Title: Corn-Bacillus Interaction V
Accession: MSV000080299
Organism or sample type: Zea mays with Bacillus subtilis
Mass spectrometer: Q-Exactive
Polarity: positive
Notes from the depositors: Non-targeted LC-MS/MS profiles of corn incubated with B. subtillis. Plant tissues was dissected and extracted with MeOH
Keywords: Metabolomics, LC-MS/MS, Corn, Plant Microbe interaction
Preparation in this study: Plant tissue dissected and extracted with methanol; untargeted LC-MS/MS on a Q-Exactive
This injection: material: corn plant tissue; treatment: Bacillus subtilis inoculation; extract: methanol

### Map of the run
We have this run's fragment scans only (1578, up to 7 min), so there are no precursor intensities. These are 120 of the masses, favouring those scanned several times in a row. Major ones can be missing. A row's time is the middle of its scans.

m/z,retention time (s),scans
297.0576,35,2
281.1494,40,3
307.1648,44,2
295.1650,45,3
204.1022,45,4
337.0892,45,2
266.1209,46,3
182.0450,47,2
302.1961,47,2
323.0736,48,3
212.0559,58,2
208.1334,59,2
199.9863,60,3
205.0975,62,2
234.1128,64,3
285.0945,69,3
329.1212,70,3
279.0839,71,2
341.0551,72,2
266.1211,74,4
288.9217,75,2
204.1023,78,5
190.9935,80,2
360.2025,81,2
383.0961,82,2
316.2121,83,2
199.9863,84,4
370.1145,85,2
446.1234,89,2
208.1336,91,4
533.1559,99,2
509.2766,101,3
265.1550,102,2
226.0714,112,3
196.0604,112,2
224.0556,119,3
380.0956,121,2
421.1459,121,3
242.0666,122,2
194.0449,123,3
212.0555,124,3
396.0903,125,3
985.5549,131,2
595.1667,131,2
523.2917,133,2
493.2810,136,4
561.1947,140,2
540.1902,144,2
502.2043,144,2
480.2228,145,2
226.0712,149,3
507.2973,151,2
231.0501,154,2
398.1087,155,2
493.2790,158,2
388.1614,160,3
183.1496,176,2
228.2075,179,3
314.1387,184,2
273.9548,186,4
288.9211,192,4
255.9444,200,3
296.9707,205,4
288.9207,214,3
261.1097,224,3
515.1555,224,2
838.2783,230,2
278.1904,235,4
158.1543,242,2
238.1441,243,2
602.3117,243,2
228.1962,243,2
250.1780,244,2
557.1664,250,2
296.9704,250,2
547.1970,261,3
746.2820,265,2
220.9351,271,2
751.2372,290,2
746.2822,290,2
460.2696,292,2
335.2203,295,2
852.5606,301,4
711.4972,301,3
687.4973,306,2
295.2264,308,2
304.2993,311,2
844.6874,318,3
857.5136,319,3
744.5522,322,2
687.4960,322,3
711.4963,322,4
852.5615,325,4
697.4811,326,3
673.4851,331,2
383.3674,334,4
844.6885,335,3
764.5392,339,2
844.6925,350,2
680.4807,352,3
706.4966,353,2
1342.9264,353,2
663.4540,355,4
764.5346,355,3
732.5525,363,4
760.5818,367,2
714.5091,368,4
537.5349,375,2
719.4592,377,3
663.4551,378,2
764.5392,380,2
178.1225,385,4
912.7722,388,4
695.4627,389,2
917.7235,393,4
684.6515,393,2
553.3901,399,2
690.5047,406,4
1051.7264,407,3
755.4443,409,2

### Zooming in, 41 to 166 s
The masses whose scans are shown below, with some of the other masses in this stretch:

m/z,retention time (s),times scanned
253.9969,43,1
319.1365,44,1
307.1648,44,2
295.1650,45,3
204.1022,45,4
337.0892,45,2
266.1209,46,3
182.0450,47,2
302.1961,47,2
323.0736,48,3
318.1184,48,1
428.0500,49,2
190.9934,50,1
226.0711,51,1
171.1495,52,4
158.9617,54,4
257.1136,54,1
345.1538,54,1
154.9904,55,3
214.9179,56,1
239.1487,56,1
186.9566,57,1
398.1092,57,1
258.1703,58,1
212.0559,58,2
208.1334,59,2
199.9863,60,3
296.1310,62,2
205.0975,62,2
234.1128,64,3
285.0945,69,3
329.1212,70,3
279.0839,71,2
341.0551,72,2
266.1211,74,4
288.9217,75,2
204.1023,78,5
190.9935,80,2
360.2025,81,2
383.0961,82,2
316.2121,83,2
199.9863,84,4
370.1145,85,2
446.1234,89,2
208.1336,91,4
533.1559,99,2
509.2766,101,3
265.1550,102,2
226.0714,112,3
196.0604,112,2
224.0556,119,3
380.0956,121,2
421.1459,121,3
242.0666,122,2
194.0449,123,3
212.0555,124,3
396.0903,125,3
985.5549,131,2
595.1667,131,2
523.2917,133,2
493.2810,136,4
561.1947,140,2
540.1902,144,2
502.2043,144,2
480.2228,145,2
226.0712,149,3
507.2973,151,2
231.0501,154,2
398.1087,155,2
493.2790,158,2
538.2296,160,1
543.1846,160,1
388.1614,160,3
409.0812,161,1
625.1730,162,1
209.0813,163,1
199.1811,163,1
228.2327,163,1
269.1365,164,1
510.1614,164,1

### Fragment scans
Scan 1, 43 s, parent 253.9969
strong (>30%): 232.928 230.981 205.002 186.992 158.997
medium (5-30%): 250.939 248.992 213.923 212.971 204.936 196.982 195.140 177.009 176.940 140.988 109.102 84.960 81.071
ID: Reads as metal adduct ion.

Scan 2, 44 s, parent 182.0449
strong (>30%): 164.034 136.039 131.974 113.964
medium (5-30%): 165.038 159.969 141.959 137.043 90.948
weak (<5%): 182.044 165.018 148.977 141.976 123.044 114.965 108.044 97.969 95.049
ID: The ion is C8H8NO4+. Some main peaks are unassigned, so the spectrum may be mixed.

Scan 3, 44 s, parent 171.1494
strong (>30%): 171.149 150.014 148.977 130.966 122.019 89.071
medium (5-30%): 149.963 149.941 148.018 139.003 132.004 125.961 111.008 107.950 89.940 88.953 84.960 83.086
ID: Tentative composition C9H19N2O+. This spectrum alone may not be enough to confirm it. Some main peaks are unassigned, so the spectrum may be mixed.

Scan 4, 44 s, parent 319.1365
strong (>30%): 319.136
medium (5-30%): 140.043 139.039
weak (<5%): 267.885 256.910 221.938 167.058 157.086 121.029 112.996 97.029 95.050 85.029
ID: C12H24NaO8+; most likely C12H24O8 as [M+Na]+. No structure assigned.
Peaks:
85.029: C4H5O2+
95.050: C6H7O+
97.029: C5H5O2+
121.029: C7H5O2+
139.039: C7H7O3+
157.086: C8H13O3+
319.136: C12H24NaO8+ (precursor)

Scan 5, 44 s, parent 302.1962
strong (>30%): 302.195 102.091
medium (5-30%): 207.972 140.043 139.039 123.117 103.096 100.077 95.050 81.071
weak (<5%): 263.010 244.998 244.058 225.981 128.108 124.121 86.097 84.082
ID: [M+H]+ of C15H27NO5; best candidate, uncertain: CC1(C)CC(OC(=O)CCC(=O)O)CC(C)(C)N1CCO.
Chance of each structure for C15H27NO5 [M+H]+:
CC1(C)CC(OC(=O)CCC(=O)O)CC(C)(C)N1CCO: 0.62
CC1(C)CC(O)CC(C)(C)N1CCOC(=O)CCC(=O)O: 0.05
CCON1C(C)(C)CC(OC(=O)CCC(=O)O)CC1(C)C: 0.04
CC(O)N1C(C)(C)CC(OC(=O)CCC(=O)O)CC1(C)C: 0.03
something else: 0.26
Peaks:
81.071: C6H9+
95.050: C6H7O+
100.077: C5H10NO+
102.091: C5H12NO+
123.117: C9H15+
139.039: C7H7O3+
302.195: C15H28NO5+ (precursor)

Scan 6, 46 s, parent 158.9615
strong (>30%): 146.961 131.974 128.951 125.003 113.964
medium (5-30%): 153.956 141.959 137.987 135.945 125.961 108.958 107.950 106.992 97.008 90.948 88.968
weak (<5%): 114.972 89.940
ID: Reads as salt cluster ion.

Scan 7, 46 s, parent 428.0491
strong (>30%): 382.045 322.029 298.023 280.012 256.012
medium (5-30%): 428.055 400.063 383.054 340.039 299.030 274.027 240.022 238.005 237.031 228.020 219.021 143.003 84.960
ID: Reads as metal adduct ion.

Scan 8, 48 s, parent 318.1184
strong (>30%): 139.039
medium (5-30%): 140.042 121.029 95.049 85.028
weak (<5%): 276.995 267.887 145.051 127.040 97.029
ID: Tentatively Benzoic acid + 1O, O-Hex, O=C(O)c1ccc(OC2OC(CO)C(O)C(O)C2O)cc1 or a related isomer (C13H16O8, [M+NH4]+). Class: Organooxygen compounds.
Chance of each structure for C13H16O8 [M+NH4]+:
Benzoic acid + 1O, O-Hex, O=C(O)c1ccc(OC2OC(CO)C(O)C(O)C2O)cc1: 0.14
glucosyl salicylate, O=C(OC1OC(CO)C(O)C(O)C1O)c1ccccc1O: 0.04
1-(4-Hydroxybenzoyl)glucose, O=C(OC1OC(CO)C(O)C(O)C1O)c1ccc(O)cc1: 0.04
something else: 0.78
Peaks:
85.028: C4H5O2+
95.049: C6H7O+
97.029: C5H5O2+
121.029: C7H5O2+
139.039: C7H7O3+

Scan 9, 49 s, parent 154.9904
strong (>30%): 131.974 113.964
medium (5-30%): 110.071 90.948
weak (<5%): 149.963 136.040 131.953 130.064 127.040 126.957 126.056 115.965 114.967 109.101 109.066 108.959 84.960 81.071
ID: Reads as inorganic or metal-containing ion.

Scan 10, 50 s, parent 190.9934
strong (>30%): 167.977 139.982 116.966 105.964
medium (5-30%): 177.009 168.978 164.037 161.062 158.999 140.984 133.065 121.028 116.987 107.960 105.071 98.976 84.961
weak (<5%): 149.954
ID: Reads as inorganic or metal-containing ion.

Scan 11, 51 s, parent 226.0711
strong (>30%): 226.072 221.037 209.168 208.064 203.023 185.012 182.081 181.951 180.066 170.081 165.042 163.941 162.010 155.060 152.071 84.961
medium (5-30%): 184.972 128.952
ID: C10H12NO5+; most likely C10H11NO5 as [M+H]+. No structure assigned. Some main peaks are unassigned, so the spectrum may be mixed.

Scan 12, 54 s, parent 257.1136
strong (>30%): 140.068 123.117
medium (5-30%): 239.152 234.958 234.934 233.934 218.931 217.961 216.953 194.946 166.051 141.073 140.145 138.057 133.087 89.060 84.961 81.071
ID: Tentative composition C11H17N2O5+. This scan alone may not settle the call. Some main peaks are unassigned, so the spectrum may be mixed.

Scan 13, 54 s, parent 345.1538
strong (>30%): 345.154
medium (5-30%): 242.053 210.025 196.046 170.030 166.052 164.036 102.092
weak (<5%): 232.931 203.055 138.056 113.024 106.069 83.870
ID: By mass alone: 113.024 C5H5O3+, 102.092 C5H12NO+. Formula: undetermined. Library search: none.

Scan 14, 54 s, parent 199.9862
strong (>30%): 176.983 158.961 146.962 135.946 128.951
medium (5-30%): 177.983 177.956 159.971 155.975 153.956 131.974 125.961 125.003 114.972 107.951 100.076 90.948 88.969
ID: Reads as inorganic or metal-containing ion.

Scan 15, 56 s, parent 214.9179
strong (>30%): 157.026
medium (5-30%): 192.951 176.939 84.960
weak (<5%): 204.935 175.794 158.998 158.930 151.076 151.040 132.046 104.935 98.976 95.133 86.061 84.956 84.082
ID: Reads as inorganic or metal-containing ion.

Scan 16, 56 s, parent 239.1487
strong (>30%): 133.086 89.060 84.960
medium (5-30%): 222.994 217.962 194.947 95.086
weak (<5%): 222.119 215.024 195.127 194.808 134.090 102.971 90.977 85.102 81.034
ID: [M+H]+ of C10H22O6, probably pentaethylene glycol, OCCOCCOCCOCCOCCO.
Chance of each structure for C10H22O6 [M+H]+:
pentaethylene glycol, OCCOCCOCCOCCOCCO: 0.76
something else: 0.24
Peaks:
85.102: C6H13+
89.060: C4H9O2+ from *CCOCCO
95.086: C7H11+
133.086: C6H13O3+ from *CCOCCOCCO

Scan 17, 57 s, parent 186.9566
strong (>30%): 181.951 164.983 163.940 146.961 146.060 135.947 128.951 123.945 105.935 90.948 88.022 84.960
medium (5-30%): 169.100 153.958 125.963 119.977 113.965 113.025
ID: Reads as inorganic or metal-containing ion.

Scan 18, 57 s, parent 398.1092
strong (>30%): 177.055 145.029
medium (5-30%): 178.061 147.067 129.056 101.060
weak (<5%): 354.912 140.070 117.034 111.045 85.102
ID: C17H20NO10+; most likely C17H16O10 as [M+NH4]+. No structure assigned. Class: Cinnamic acids and derivatives.
Chance of each structure for C17H16O10 [M+NH4]+:
COc1cc(C=CC(=O)OC2C(O)C=C(C(=O)O)OC2C(=O)O)ccc1O (in silico): 0.16
something else: 0.84
Peaks:
101.060: C5H9O2+
145.029: C9H5O2+
177.055: C10H9O3+

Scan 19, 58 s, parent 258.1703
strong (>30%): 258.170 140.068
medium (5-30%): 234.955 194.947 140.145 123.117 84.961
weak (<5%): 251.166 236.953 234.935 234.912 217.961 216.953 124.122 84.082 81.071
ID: The ion is C13H24NO4+. This scan alone may not settle the call.

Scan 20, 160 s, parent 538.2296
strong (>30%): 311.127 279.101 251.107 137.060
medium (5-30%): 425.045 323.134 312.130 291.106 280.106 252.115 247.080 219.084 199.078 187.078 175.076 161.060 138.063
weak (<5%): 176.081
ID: C26H32O11, [M+NH4]+: Dehydrodiconiferyl alcohol 4-O-beta-D-glucopyranoside or an isomer (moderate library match). COc1cc(C2Oc3c(OC)cc(C=CCO)cc3C2CO)ccc1OC1OC(CO)C(O)C(O)C1O.
Peaks:
137.060: C8H9O2+
161.060: C10H9O2+
175.076: C11H11O2+
247.080: C10H15O7+
251.107: C17H15O2+
279.101: C18H15O3+
311.127: C19H19O4+
323.134: C13H23O9+

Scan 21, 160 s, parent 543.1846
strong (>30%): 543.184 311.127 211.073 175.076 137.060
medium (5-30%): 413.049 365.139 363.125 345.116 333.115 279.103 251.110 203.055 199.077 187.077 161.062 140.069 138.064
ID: Comes out with scan 20, and together they fit one molecule, C26H32O11, as [M+NH4]+ there and [M+Na]+ here. Without that clue: Tentatively COc1cc(C2Oc3c(OC)cc(C=CCOC4OC(CO)C(O)C(O)C4O)cc3C2CO)ccc1O or a related isomer (C26H32O11, [M+Na]+).
Chance of each structure for C26H32O11 [M+Na]+:
COc1cc(C2Oc3c(OC)cc(C=CCOC4OC(CO)C(O)C(O)C4O)cc3C2CO)ccc1O: 0.12
something else: 0.88
Peaks:
137.060: C8H9O2+
175.076: C11H11O2+
203.055: C8H11O6+
211.073: C12H12NaO2+
279.103: C18H15O3+
333.115: C12H22NaO9+
363.125: C13H24NaO10+
365.139: C22H21O5+
413.049: C18H14NaO10+
543.184: C26H32NaO11+ (precursor)

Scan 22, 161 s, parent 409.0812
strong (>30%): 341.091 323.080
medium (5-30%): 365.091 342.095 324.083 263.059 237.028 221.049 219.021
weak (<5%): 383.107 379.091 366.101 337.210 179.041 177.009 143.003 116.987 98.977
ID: Precursor loses CO2 to 365.091, C3H2O3 to 323.080. Tentative formulas, best first: C16H17N4O7S+, score 0.23. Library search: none.

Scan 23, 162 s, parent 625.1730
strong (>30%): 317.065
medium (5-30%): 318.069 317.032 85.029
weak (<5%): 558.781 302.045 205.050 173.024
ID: Tentative composition C28H33O16+. This scan alone may not settle the call.
Peaks:
85.029: C4H5O2+
205.050: C11H9O4+
317.065: C16H13O7+

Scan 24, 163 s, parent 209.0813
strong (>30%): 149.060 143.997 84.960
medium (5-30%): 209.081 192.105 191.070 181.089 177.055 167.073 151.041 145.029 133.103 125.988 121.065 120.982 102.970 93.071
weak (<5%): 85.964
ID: The ion is C11H13O4+. This scan alone may not settle the call. Some main peaks are unassigned, so the spectrum may be mixed.

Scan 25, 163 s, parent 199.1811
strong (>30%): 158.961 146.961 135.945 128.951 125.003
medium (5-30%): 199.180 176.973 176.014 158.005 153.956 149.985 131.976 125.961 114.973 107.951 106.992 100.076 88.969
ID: Tentative composition C11H23N2O+. This spectrum alone may not be enough to confirm it. Some main peaks are unassigned, so the spectrum may be mixed.

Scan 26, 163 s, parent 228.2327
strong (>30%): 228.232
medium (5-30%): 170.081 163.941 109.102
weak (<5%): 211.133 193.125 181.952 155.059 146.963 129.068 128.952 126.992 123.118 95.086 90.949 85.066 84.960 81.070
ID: Tentative composition C14H30NO+.

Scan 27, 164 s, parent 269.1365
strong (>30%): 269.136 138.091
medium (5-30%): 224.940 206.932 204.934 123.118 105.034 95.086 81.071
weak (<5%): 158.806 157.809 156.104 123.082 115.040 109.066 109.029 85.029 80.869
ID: By mass alone: 138.091 C8H12NO+, 123.118 C9H15+, 95.086 C7H11+, 81.071 C6H9+. Formula: undetermined. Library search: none.

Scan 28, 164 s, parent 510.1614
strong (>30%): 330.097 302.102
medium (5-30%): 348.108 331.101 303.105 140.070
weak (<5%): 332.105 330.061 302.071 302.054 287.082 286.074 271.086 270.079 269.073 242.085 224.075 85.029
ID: C23H28NO12+; most likely C23H27NO12 as [M+H]+. No structure assigned.
Peaks:
140.070: C7H10NO2+
302.071: C8H16NO11+
302.102: C16H16NO5+
330.097: C17H16NO6+
348.108: C17H18NO7+

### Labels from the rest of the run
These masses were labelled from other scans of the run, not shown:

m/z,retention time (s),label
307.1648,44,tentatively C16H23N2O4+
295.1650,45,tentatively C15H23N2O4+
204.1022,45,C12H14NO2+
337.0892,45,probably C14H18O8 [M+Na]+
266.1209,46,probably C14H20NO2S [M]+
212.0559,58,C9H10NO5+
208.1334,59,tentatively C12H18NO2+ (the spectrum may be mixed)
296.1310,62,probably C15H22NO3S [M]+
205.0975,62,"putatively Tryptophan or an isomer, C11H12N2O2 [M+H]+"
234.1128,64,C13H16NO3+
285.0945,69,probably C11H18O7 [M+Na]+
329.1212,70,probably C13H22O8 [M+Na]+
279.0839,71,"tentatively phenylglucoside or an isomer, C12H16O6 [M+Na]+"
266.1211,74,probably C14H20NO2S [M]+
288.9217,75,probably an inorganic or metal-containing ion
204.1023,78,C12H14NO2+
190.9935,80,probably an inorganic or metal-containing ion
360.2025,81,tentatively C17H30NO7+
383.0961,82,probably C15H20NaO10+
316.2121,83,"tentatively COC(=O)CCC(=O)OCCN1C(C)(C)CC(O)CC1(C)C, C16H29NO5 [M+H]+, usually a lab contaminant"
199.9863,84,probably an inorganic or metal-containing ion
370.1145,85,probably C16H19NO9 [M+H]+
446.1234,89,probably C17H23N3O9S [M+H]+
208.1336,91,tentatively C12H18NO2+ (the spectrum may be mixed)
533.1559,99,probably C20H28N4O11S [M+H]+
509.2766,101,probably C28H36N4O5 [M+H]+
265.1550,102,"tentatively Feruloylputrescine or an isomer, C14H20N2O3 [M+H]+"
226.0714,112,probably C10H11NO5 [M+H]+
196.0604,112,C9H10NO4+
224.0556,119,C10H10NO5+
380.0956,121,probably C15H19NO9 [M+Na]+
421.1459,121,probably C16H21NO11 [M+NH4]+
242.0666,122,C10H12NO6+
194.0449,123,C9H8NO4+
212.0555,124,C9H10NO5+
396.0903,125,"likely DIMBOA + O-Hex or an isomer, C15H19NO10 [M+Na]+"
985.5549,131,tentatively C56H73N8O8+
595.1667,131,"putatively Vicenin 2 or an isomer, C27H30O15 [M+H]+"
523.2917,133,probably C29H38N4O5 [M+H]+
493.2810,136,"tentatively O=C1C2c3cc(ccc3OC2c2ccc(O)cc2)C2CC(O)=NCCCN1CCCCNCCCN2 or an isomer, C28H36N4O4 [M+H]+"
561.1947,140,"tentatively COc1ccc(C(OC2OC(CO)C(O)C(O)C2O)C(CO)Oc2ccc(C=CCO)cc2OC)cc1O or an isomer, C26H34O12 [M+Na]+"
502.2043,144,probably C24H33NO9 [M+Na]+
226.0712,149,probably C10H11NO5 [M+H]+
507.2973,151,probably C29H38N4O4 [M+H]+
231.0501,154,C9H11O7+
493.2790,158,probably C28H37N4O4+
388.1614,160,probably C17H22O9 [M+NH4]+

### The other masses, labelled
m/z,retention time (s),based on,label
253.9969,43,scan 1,probably a metal adduct ion
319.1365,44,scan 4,probably C12H24O8 [M+Na]+
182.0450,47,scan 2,probably C8H8NO4+ (the spectrum may be mixed)
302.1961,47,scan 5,"tentatively CC1(C)CC(OC(=O)CCC(=O)O)CC(C)(C)N1CCO, C15H27NO5 [M+H]+, usually a lab contaminant"
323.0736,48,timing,"probably [M+Na]+ of the molecule that gives 318.1184 (tentatively Benzoic acid + 1O, O-Hex or an isomer)"
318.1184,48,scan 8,"tentatively Benzoic acid + 1O, O-Hex or an isomer, C13H16O8 [M+NH4]+"
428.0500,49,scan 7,probably a metal adduct ion
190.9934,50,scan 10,probably an inorganic or metal-containing ion
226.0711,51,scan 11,probably C10H11NO5 [M+H]+ (the spectrum may be mixed)
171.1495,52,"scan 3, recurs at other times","tentatively C9H19N2O+ (the spectrum may be mixed) (perhaps background, or a peak's tail)"
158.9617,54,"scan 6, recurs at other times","probably a salt cluster ion (perhaps background, or a peak's tail)"
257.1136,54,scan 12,tentatively C11H17N2O5+ (the spectrum may be mixed)
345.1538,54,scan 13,unknown
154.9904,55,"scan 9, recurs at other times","probably an inorganic or metal-containing ion (perhaps background, or a peak's tail)"
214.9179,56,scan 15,probably an inorganic or metal-containing ion
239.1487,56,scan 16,"likely pentaethylene glycol, C10H22O6 [M+H]+, usually a lab contaminant"
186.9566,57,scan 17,probably an inorganic or metal-containing ion
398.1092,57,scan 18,probably C17H16O10 [M+NH4]+
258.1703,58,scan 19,probably C13H24NO4+
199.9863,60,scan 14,probably an inorganic or metal-containing ion
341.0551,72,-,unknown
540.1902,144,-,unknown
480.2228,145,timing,probably [M+H]+ of the molecule that gives 502.2043 (C24H33NO9)
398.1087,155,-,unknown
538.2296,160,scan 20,"tentatively Dehydrodiconiferyl alcohol 4-O-beta-D-glucopyranoside or an isomer, C26H32O11 [M+NH4]+"
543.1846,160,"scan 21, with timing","tentatively COc1cc(C2Oc3c(OC)cc(C=CCOC4OC(CO)C(O)C(O)C4O)cc3C2CO)ccc1O or an isomer, C26H32O11 [M+Na]+, though it may just be [M+Na]+ of the molecule that gives 538.2296 (C26H32O11)"
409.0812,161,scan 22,unknown
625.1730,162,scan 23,tentatively C28H33O16+
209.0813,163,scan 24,probably C11H13O4+ (the spectrum may be mixed)
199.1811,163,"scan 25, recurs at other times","tentatively C11H23N2O+ (the spectrum may be mixed) (perhaps background, or a peak's tail)"
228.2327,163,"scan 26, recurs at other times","tentatively C14H30NO+ (perhaps background, or a peak's tail)"
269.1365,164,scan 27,unknown
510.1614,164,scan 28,probably C23H27NO12 [M+H]+

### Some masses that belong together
- At 48 s, 2 masses probably come from one molecule, tentatively Benzoic acid + 1O, O-Hex or an isomer (C13H16O8): 318.1184 [M+NH4]+ and 323.0736 [M+Na]+.
- At 144 s, 2 masses probably come from one molecule, C24H33NO9: 502.2043 [M+Na]+ and 480.2228 [M+H]+.